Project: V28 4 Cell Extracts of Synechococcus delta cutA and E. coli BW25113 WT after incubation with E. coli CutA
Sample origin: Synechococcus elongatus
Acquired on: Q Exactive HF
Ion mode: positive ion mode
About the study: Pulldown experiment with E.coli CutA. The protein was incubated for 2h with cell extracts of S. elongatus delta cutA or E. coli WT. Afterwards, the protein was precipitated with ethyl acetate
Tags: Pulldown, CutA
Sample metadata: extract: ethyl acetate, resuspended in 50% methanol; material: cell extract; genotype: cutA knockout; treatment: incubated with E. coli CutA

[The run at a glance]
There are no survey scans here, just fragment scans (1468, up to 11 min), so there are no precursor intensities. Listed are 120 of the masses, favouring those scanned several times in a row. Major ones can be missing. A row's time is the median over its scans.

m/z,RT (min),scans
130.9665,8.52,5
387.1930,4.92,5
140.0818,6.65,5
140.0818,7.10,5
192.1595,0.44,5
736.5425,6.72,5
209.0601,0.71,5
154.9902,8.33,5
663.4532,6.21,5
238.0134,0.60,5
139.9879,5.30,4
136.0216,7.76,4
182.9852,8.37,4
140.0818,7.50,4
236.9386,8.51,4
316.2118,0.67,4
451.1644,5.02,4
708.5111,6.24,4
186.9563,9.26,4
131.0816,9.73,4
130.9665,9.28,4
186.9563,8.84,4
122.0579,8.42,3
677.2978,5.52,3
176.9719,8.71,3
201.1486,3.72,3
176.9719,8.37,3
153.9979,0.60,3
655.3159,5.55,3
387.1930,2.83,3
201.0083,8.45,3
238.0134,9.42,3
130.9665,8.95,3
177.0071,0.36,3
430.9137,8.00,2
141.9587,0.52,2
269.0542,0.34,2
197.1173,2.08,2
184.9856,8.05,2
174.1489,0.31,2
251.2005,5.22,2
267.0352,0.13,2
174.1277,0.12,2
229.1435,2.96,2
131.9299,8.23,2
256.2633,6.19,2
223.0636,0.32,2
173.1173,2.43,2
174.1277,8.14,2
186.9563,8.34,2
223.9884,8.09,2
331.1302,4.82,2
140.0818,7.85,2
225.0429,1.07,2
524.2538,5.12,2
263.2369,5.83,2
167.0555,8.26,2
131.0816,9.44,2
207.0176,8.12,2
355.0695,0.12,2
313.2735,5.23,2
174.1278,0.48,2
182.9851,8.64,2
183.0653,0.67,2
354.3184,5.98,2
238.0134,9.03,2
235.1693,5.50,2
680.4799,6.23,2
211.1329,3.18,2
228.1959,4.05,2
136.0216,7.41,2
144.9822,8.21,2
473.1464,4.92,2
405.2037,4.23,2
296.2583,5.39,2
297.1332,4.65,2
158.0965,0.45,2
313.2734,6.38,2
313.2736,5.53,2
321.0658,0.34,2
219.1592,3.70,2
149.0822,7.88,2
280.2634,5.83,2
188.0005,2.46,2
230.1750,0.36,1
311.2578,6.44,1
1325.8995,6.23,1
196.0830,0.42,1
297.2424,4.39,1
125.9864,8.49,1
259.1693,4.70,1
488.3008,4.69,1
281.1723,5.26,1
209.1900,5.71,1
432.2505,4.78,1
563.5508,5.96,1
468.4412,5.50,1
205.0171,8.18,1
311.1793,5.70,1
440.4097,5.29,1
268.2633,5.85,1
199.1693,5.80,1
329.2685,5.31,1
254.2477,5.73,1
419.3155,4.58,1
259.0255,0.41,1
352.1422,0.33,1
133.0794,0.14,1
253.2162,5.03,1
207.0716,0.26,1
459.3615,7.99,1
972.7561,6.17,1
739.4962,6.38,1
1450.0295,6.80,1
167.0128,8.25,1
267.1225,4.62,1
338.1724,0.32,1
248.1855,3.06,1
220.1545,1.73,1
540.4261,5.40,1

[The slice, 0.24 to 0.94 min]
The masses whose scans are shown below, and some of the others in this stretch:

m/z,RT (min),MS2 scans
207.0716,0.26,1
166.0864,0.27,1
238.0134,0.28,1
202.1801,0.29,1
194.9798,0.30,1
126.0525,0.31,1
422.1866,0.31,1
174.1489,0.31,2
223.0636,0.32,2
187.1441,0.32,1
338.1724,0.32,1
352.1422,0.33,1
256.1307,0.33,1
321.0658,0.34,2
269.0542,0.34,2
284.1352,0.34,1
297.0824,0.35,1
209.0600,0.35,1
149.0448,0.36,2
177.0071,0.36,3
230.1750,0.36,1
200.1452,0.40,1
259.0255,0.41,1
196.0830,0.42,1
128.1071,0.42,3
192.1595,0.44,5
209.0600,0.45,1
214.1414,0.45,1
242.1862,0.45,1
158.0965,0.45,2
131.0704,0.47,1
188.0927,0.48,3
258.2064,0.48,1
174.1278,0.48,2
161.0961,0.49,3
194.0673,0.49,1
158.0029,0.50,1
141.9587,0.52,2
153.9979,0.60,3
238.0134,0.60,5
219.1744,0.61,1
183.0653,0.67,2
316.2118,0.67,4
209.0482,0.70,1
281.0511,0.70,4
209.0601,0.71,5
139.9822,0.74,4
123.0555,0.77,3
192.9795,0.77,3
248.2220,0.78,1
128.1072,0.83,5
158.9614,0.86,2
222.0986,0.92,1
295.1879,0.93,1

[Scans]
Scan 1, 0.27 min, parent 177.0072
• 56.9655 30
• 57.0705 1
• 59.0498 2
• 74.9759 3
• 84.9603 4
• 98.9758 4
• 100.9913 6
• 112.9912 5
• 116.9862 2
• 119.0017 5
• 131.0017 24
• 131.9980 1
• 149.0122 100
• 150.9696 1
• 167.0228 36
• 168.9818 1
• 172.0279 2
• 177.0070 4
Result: Likely calcium adduct ion: CaC4H9O5+. (p = 0.97)

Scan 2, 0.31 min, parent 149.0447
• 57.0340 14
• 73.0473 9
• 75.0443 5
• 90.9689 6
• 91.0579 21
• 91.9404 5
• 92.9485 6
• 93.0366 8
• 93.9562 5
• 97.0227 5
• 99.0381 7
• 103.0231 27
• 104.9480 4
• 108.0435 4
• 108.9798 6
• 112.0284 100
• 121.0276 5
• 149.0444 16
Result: Fragments with one fitting formula: 75.0443 C3H7O2+, 57.0340 C3H5O+. No formula scored well. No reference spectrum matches.

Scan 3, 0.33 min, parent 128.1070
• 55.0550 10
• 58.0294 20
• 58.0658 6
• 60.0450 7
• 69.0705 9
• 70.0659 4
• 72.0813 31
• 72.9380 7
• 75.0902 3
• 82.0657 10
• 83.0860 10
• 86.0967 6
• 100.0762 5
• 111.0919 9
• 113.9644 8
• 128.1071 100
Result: The ion is C7H14NO+. (p = 0.97).
Peak formulas, by exact mass:
128.1071: C7H14NO+ precursor
100.0762: C5H10NO+ (loss of C2H4)
86.0967: C5H12N+ (loss of C2H2O)
83.0860: C6H11+ (loss of CH3NO)
82.0657: C5H8N+ (loss of C2H6O)
72.0813: C4H10N+ (loss of C3H4O)
70.0659: C4H8N+ (loss of C3H6O)
69.0705: C5H9+ (loss of C2H5NO)
60.0450: C2H6NO+ (loss of C5H8)
58.0658: C3H8N+ (loss of C4H6O)
58.0294: C2H4NO+ (loss of C5H10)
55.0550: C4H7+ (loss of C3H7NO)

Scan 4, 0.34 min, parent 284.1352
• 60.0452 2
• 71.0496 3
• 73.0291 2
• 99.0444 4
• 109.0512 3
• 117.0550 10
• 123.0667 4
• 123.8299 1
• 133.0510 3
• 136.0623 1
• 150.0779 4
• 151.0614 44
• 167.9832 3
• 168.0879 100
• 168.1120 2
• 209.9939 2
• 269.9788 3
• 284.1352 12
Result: Ion C11H18N5O4+, likely [M+H]+ of C11H17N5O4; structure open. (p = 0.98).
Peak formulas, by exact mass:
284.1352: C11H18N5O4+ precursor
168.0879: C6H10N5O+
151.0614: C6H7N4O+
117.0550: C5H9O3+

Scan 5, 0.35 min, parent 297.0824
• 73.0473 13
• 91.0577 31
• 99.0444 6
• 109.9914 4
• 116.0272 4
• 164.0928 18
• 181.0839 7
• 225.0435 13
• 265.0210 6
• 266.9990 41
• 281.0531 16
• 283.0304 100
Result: Likely iron adduct ion: FeC10H25O4S+. (p = 0.68)

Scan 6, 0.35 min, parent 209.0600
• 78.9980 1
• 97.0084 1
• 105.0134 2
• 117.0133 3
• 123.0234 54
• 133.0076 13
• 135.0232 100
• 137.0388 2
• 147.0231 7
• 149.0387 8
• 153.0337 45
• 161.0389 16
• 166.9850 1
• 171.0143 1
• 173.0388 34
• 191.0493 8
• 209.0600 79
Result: Level 4: C14H9O2+.

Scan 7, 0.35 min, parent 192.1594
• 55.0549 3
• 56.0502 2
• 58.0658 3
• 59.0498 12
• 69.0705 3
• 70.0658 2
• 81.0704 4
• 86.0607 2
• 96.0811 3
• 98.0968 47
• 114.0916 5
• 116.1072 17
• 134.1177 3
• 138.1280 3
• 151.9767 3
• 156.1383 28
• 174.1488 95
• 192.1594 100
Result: Neutral formula C9H21NO3 ([M+H]+); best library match Triisopropanolamine, SMILES CC(O)CN(CC(C)O)CC(C)O.
Peak formulas, by exact mass:
192.1594: C9H22NO3+ precursor
174.1488: C9H20NO2+ (loss of H2O)
156.1383: C9H18NO+ (loss of 2 H2O)
138.1280: C9H16N+ (loss of 3 H2O)
116.1072: C6H14NO+ (loss of C3H8O2)
114.0916: C6H12NO+
98.0968: C6H12N+
96.0811: C6H10N+
81.0704: C6H9+
59.0498: C3H7O+

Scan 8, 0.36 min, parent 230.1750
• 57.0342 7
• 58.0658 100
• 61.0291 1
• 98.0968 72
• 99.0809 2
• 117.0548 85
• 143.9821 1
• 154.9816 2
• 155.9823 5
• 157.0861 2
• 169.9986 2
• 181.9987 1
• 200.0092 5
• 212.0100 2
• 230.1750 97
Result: [M+H]+ of C12H23NO3; best candidate, uncertain: CC1(C)CC2(CC(C)(C)N1)OCC(CO)O2. (p = 0.70).
Peak formulas, by exact mass:
230.1750: C12H24NO3+ precursor
117.0548: C5H9O3+
98.0968: C6H12N+
58.0658: C3H8N+
57.0342: C3H5O+
Possible structures for C12H23NO3 [M+H]+ (probability):
0.70 CC1(C)CC2(CC(C)(C)N1)OCC(CO)O2
0.07 8,8,10,10-tetramethyl-1,5-dioxa-9-azaspiro[5.5]undecan-3-ol, CC1(C)CC2(CC(C)(C)N1)OCC(O)CO2
0.23 not listed

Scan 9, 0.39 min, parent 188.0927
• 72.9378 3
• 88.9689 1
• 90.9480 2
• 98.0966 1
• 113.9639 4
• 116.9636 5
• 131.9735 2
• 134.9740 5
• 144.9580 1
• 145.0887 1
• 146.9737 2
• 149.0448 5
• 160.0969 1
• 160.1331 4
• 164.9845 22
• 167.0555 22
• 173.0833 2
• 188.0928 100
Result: Reads as siloxane background ion. (p = 0.95)

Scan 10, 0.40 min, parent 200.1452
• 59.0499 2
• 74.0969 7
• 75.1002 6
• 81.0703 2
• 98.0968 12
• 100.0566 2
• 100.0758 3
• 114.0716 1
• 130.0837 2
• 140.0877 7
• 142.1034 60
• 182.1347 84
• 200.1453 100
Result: Triisopropanolamine borate, C9H18BNO3, [M+H]+, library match (level 2). SMILES CC1CN2CC(C)OB(O1)OC(C)C2 Isomers are not excluded.

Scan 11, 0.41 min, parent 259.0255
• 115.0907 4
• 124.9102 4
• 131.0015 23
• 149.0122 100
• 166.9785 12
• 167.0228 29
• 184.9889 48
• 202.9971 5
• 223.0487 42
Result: Reads as metal adduct ion. (p = 0.63)

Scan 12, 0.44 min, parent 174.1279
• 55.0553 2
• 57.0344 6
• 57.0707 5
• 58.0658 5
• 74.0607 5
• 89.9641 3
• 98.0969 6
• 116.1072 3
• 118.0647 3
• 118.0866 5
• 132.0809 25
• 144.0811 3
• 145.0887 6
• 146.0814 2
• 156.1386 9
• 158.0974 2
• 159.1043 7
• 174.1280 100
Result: Ion C12H16N+, likely [M+H]+ of C12H15N; structure open. (p = 0.91).
Peak formulas, by exact mass:
174.1280: C12H16N+ precursor
159.1043: C11H13N+•
158.0974: C11H12N+ (loss of CH4)
145.0887: C10H11N+•
144.0811: C10H10N+ (loss of C2H6)
132.0809: C9H10N+ (loss of C3H6)
118.0647: C8H8N+ (loss of C4H8)
98.0969: C6H12N+ (loss of C6H4)
58.0658: C3H8N+
57.0707: C4H9+
55.0553: C4H7+
Possible structures for C12H15N [M+H]+ (probability):
0.23 2,2,4-Trimethyl-1,2-dihydroquinoline, CC1=CC(C)(C)Nc2ccccc21
0.77 not listed

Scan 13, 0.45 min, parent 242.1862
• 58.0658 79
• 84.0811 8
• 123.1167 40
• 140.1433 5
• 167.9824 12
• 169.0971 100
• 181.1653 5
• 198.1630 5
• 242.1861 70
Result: Ion C12H24N3O2+, likely [M+H]+ of C12H23N3O2; structure open. (p = 0.96).
Peak formulas, by exact mass:
242.1861: C12H24N3O2+ precursor
169.0971: C8H13N2O2+ (loss of C4H11N)
140.1433: C9H18N+
123.1167: C9H15+
84.0811: C5H10N+
58.0658: C3H8N+
Possible structures for C12H23N3O2 [M+H]+ (probability):
0.44 N-methyl-N'-(2,2,6,6-tetramethylpiperidin-4-yl)oxamide, CNC(=O)C(=O)NC1CC(C)(C)NC(C)(C)C1
0.56 not listed

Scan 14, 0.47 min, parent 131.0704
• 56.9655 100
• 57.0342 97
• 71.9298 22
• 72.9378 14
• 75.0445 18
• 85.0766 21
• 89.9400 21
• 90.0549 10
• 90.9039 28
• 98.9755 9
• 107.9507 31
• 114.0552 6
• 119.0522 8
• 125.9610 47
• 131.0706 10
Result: Ion C6H11O3+, likely [M+H]+ of C6H10O3; structure open. Some main peaks are unassigned, so the spectrum may be mixed.

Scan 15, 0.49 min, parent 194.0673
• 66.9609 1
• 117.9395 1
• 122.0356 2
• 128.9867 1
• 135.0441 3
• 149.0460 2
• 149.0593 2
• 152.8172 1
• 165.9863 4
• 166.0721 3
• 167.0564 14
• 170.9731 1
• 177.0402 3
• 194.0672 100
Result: [M+H]+ of C7H7N5O2; best candidate, uncertain: 6-(hydroxymethyl)-2-imino-1H-pteridin-4-ol, N=c1nc(O)c2nc(CO)cnc2[nH]1. (p = 0.57). Likely class: Pteridines and derivatives. This scan alone may not settle the call.
Peak formulas, by exact mass:
194.0672: C7H8N5O2+ precursor
177.0402: C7H5N4O2+ (loss of NH3)
167.0564: C6H7N4O2+ (loss of HCN)
166.0721: C6H8N5O+ (loss of CO)
149.0460: C6H5N4O+ (loss of CH3NO)
122.0356: C5H4N3O+ (loss of C2H4N2O)
Possible structures for C7H7N5O2 [M+H]+ (probability):
0.57 6-(hydroxymethyl)-2-imino-1H-pteridin-4-ol, N=c1nc(O)c2nc(CO)cnc2[nH]1
0.43 not listed

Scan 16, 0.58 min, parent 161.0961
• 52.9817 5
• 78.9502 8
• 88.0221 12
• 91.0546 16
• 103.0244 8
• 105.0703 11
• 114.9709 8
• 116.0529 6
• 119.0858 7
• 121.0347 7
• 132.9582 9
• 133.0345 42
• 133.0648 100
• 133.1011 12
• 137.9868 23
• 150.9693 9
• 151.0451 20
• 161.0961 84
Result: The ion is C11H13O+. (p = 0.99).
Peak formulas, by exact mass:
161.0961: C11H13O+ precursor
133.1011: C10H13+ (loss of CO)
133.0648: C9H9O+ (loss of C2H4)
119.0858: C9H11+ (loss of C2H2O)
105.0703: C8H9+ (loss of C3H4O)
91.0546: C7H7+ (loss of C4H6O)
Possible structures (probability):
0.32 Ethyl 3-phenylpropionate, CCOC(=O)CCc1ccccc1 as [M+H-H2O]+
0.04 3-(4-ethylphenyl)propanoic Acid, CCc1ccc(CCC(=O)O)cc1 as [M+H-H2O]+
0.04 1-(4-ethylphenyl)prop-2-en-1-one, C=CC(=O)c1ccc(CC)cc1 as [M+H]+
0.60 not listed

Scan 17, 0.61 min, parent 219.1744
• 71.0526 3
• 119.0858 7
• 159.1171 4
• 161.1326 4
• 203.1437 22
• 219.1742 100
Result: Ion C15H23O+, likely [M+H]+ of C15H22O; structure open. (p = 0.75).
Peak formulas, by exact mass:
219.1742: C15H23O+ precursor
203.1437: C14H19O+ (loss of CH4)
161.1326: C12H17+ (loss of C3H6O)
159.1171: C12H15+ (loss of C3H8O)
119.0858: C9H11+

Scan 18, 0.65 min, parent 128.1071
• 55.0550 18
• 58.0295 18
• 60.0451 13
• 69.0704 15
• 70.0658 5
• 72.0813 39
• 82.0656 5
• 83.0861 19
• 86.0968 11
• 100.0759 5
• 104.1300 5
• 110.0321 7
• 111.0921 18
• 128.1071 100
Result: The ion is C7H14NO+. (p = 0.97).
Peak formulas, by exact mass:
128.1071: C7H14NO+ precursor
100.0759: C5H10NO+ (loss of C2H4)
86.0968: C5H12N+ (loss of C2H2O)
83.0861: C6H11+ (loss of CH3NO)
82.0656: C5H8N+ (loss of C2H6O)
72.0813: C4H10N+ (loss of C3H4O)
70.0658: C4H8N+ (loss of C3H6O)
69.0704: C5H9+ (loss of C2H5NO)
60.0451: C2H6NO+ (loss of C5H8)
58.0295: C2H4NO+ (loss of C5H10)
55.0550: C4H7+ (loss of C3H7NO)

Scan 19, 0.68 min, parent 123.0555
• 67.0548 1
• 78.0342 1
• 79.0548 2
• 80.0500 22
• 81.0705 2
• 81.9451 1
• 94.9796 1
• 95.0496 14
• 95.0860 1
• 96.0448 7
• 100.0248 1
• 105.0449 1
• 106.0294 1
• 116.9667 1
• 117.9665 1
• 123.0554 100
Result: [M+H]+ of C6H6N2O, probably Nicotinamide, NC(=O)c1cccnc1. (p = 0.82). Likely class: Pyridines and derivatives.
Peak formulas, by exact mass:
123.0554: C6H7N2O+ precursor
106.0294: C6H4NO+ (loss of NH3)
105.0449: C6H5N2+ (loss of H2O)
96.0448: C5H6NO+ (loss of HCN)
80.0500: C5H6N+ (loss of HNCO)
67.0548: C5H7+ (loss of CN2O)
Possible structures for C6H6N2O [M+H]+ (probability):
0.82 Nicotinamide, NC(=O)c1cccnc1
0.18 not listed

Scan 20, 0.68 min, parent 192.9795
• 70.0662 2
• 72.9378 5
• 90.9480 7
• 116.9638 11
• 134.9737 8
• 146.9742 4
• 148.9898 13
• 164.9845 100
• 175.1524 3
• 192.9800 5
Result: Reads as inorganic or metal-containing ion. (p = 0.80)

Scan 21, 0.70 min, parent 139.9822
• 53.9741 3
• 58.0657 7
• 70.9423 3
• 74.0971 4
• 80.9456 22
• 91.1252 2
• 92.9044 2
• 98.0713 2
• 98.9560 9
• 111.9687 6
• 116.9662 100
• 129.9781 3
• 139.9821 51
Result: Reads as inorganic or metal-containing ion. (p = 0.80)

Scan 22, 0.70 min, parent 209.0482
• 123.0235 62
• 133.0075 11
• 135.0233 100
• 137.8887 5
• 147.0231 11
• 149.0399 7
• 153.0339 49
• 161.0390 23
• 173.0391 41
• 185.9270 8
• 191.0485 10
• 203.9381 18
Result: Likely calcium adduct ion: CaC9H13O3+. (p = 0.57)

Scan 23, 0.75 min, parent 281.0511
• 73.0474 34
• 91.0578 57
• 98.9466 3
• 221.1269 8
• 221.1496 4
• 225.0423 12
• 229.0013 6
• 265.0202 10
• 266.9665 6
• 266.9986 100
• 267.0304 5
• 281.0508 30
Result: Reads as siloxane background ion. (p = 0.95)

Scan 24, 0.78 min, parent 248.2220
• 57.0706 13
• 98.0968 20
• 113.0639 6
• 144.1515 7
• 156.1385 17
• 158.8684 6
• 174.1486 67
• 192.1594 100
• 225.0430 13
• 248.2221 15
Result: Ion C13H30NO3+, likely [M+H]+ of C13H29NO3; structure open. (p = 0.91).
Peak formulas, by exact mass:
248.2221: C13H30NO3+ precursor
192.1594: C9H22NO3+ (loss of C4H8)
174.1486: C9H20NO2+ (loss of C4H10O)
98.0968: C6H12N+
57.0706: C4H9+

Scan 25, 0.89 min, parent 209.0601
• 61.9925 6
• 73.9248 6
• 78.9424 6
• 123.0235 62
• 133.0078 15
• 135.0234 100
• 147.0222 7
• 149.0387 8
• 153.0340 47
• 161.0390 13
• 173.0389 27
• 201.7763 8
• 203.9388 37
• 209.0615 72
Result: Neutral losses: 2 H2O to 173.0389. Tentative formulas, best first: C14H9O2+ 0.72. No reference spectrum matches.

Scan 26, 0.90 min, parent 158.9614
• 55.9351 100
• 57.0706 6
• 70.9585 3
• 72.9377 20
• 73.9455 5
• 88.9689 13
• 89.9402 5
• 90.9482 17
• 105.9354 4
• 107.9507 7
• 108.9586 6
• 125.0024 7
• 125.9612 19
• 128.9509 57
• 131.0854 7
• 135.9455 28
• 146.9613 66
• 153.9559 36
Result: Reads as salt cluster ion. (p = 0.80)

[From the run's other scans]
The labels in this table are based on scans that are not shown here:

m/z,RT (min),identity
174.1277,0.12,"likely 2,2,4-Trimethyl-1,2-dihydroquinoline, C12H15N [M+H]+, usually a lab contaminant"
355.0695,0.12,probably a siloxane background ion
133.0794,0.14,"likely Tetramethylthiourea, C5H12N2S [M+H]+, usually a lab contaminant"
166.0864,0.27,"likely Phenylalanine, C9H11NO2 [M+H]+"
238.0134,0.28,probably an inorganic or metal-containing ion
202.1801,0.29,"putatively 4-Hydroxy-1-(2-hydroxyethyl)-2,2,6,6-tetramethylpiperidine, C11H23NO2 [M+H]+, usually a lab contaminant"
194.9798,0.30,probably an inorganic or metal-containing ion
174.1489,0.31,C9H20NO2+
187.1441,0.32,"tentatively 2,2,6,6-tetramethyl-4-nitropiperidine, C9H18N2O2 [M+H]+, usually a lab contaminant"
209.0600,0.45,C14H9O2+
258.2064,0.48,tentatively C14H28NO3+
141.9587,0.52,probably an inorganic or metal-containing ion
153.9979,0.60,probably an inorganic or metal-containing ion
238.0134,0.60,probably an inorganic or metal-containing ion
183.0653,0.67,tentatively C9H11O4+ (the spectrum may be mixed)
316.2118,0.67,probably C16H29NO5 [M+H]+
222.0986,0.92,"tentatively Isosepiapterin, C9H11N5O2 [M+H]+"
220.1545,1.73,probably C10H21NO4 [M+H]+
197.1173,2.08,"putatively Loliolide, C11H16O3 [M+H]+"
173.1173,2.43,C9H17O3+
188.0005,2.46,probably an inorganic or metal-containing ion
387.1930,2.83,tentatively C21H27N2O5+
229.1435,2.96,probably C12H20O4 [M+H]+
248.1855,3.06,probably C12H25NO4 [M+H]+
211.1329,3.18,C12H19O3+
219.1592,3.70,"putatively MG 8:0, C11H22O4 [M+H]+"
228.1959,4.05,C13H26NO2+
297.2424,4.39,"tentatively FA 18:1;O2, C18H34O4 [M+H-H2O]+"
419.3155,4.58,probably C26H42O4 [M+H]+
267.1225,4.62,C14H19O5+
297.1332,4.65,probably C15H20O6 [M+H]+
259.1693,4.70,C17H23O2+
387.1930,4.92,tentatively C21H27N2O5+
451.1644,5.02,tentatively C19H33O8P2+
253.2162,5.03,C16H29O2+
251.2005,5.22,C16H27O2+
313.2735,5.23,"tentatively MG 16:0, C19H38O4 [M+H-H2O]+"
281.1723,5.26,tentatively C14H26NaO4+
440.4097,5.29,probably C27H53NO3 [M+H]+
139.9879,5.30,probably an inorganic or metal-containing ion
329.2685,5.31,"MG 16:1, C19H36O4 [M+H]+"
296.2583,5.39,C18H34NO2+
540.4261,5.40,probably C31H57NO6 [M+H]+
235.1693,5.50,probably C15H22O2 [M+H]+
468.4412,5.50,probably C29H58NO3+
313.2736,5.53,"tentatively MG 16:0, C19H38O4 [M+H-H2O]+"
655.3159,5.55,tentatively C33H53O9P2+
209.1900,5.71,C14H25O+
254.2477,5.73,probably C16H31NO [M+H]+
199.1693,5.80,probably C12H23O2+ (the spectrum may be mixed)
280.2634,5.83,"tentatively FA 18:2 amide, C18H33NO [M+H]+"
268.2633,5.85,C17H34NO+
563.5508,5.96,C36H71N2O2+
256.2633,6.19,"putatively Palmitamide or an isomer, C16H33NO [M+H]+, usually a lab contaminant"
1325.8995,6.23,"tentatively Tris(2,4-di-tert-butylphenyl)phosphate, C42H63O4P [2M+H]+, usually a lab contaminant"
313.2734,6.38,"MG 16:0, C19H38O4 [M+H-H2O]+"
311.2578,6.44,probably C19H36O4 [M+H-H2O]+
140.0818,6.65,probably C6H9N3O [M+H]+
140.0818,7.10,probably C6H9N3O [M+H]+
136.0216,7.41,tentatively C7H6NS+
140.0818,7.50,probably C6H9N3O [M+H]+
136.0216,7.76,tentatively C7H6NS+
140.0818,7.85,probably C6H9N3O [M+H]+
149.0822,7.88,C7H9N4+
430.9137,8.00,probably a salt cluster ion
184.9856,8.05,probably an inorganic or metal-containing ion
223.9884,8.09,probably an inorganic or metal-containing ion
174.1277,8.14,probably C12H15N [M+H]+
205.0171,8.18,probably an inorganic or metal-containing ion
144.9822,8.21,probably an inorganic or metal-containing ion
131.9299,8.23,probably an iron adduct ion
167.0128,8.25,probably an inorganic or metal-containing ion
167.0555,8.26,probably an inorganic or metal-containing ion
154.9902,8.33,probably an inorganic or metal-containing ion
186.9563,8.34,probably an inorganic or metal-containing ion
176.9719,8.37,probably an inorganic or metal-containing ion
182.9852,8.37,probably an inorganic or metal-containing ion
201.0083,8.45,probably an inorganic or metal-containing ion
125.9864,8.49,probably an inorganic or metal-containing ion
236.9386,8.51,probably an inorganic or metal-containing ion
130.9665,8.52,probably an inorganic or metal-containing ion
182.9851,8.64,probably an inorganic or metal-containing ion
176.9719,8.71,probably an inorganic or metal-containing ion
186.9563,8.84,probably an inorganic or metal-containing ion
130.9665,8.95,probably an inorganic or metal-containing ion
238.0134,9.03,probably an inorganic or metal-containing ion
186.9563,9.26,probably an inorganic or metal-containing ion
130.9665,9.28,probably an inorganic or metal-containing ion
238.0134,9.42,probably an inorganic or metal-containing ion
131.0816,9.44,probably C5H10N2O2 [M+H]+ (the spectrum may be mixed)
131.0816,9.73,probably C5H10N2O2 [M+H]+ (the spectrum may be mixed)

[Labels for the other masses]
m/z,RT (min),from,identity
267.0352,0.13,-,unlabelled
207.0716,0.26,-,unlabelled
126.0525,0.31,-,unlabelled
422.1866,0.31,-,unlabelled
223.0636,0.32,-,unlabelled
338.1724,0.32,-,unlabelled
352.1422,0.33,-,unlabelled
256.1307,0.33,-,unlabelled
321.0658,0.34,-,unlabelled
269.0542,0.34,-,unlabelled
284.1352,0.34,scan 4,probably C11H17N5O4 [M+H]+
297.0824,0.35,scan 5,probably an iron adduct ion
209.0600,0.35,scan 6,C14H9O2+
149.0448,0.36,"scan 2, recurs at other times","unlabelled (perhaps background, or a peak's tail)"
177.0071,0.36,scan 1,probably a calcium adduct ion
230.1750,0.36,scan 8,"tentatively CC1(C)CC2(CC(C)(C)N1)OCC(CO)O2, C12H23NO3 [M+H]+"
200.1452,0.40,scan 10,"putatively Triisopropanolamine borate, C9H18BNO3 [M+H]+, usually a lab contaminant"
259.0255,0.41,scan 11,probably a metal adduct ion
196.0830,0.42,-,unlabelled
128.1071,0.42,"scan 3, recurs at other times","C7H14NO+ (perhaps background, or a peak's tail)"
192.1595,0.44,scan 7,"putatively Triisopropanolamine, C9H21NO3 [M+H]+, usually a lab contaminant"
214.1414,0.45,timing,"probably [M+Na]+ of the molecule that gives 192.1595 (putatively Triisopropanolamine), usually a lab contaminant"
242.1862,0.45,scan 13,probably C12H23N3O2 [M+H]+
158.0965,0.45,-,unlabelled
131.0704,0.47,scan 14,probably C6H10O3 [M+H]+ (the spectrum may be mixed)
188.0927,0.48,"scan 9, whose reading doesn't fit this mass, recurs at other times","unlabelled (perhaps background, or a peak's tail)"
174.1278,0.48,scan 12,probably C12H15N [M+H]+
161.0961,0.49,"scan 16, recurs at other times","C11H13O+ (perhaps background, or a peak's tail)"
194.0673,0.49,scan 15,"tentatively 6-(hydroxymethyl)-2-imino-1H-pteridin-4-ol, C7H7N5O2 [M+H]+"
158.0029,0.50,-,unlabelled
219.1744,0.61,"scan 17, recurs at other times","probably C15H22O [M+H]+ (perhaps background, or a peak's tail)"
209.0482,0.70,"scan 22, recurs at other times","probably a calcium adduct ion (perhaps background, or a peak's tail)"
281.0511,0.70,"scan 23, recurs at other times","probably a siloxane background ion (perhaps background, or a peak's tail)"
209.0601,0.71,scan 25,unlabelled
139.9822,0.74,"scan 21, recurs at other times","probably an inorganic or metal-containing ion (perhaps background, or a peak's tail)"
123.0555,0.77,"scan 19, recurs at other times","likely Nicotinamide, C6H6N2O [M+H]+ (perhaps background, or a peak's tail)"
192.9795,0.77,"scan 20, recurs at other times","probably an inorganic or metal-containing ion (perhaps background, or a peak's tail)"
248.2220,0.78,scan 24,probably C13H29NO3 [M+H]+
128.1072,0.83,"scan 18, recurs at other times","C7H14NO+ (perhaps background, or a peak's tail)"
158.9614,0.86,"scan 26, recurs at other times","probably a salt cluster ion (perhaps background, or a peak's tail)"
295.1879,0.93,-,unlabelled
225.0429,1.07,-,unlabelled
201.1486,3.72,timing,probably [M+H-H2O]+ of the molecule that gives 219.1592 (putatively MG 8:0)
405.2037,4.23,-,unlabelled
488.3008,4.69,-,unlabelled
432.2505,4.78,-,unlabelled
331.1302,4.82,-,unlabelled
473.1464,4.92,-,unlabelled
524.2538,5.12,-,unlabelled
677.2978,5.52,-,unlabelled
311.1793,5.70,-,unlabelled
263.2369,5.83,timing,probably [M+H-NH3]+ of the molecule that gives 280.2634 (tentatively FA 18:2 amide)
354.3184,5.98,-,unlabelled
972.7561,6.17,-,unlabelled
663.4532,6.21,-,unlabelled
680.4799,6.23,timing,"probably [M+NH4]+ of the molecule that gives 1325.8995 (tentatively Tris(2,4-di-tert-butylphenyl)phosphate), usually a lab contaminant"
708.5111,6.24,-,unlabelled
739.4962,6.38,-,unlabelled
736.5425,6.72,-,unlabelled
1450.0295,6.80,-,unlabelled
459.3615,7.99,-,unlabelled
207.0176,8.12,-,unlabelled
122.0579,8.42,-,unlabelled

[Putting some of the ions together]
- At 0.44 min, 2 masses probably come from one molecule, putatively Triisopropanolamine (C9H21NO3), usually a lab contaminant: 192.1595 [M+H]+ and 214.1414 [M+Na]+.
- At 3.70 min, 2 masses probably come from one molecule, putatively MG 8:0 (C11H22O4): 219.1592 [M+H]+ and 201.1486 [M+H-H2O]+.
- At 5.83 min, 2 masses probably come from one molecule, tentatively FA 18:2 amide (C18H33NO): 280.2634 [M+H]+ and 263.2369 [M+H-NH3]+.
- At 6.23 min, 2 masses probably come from one molecule, tentatively Tris(2,4-di-tert-butylphenyl)phosphate (C42H63O4P), usually a lab contaminant: 1325.8995 [2M+H]+ and 680.4799 [M+NH4]+.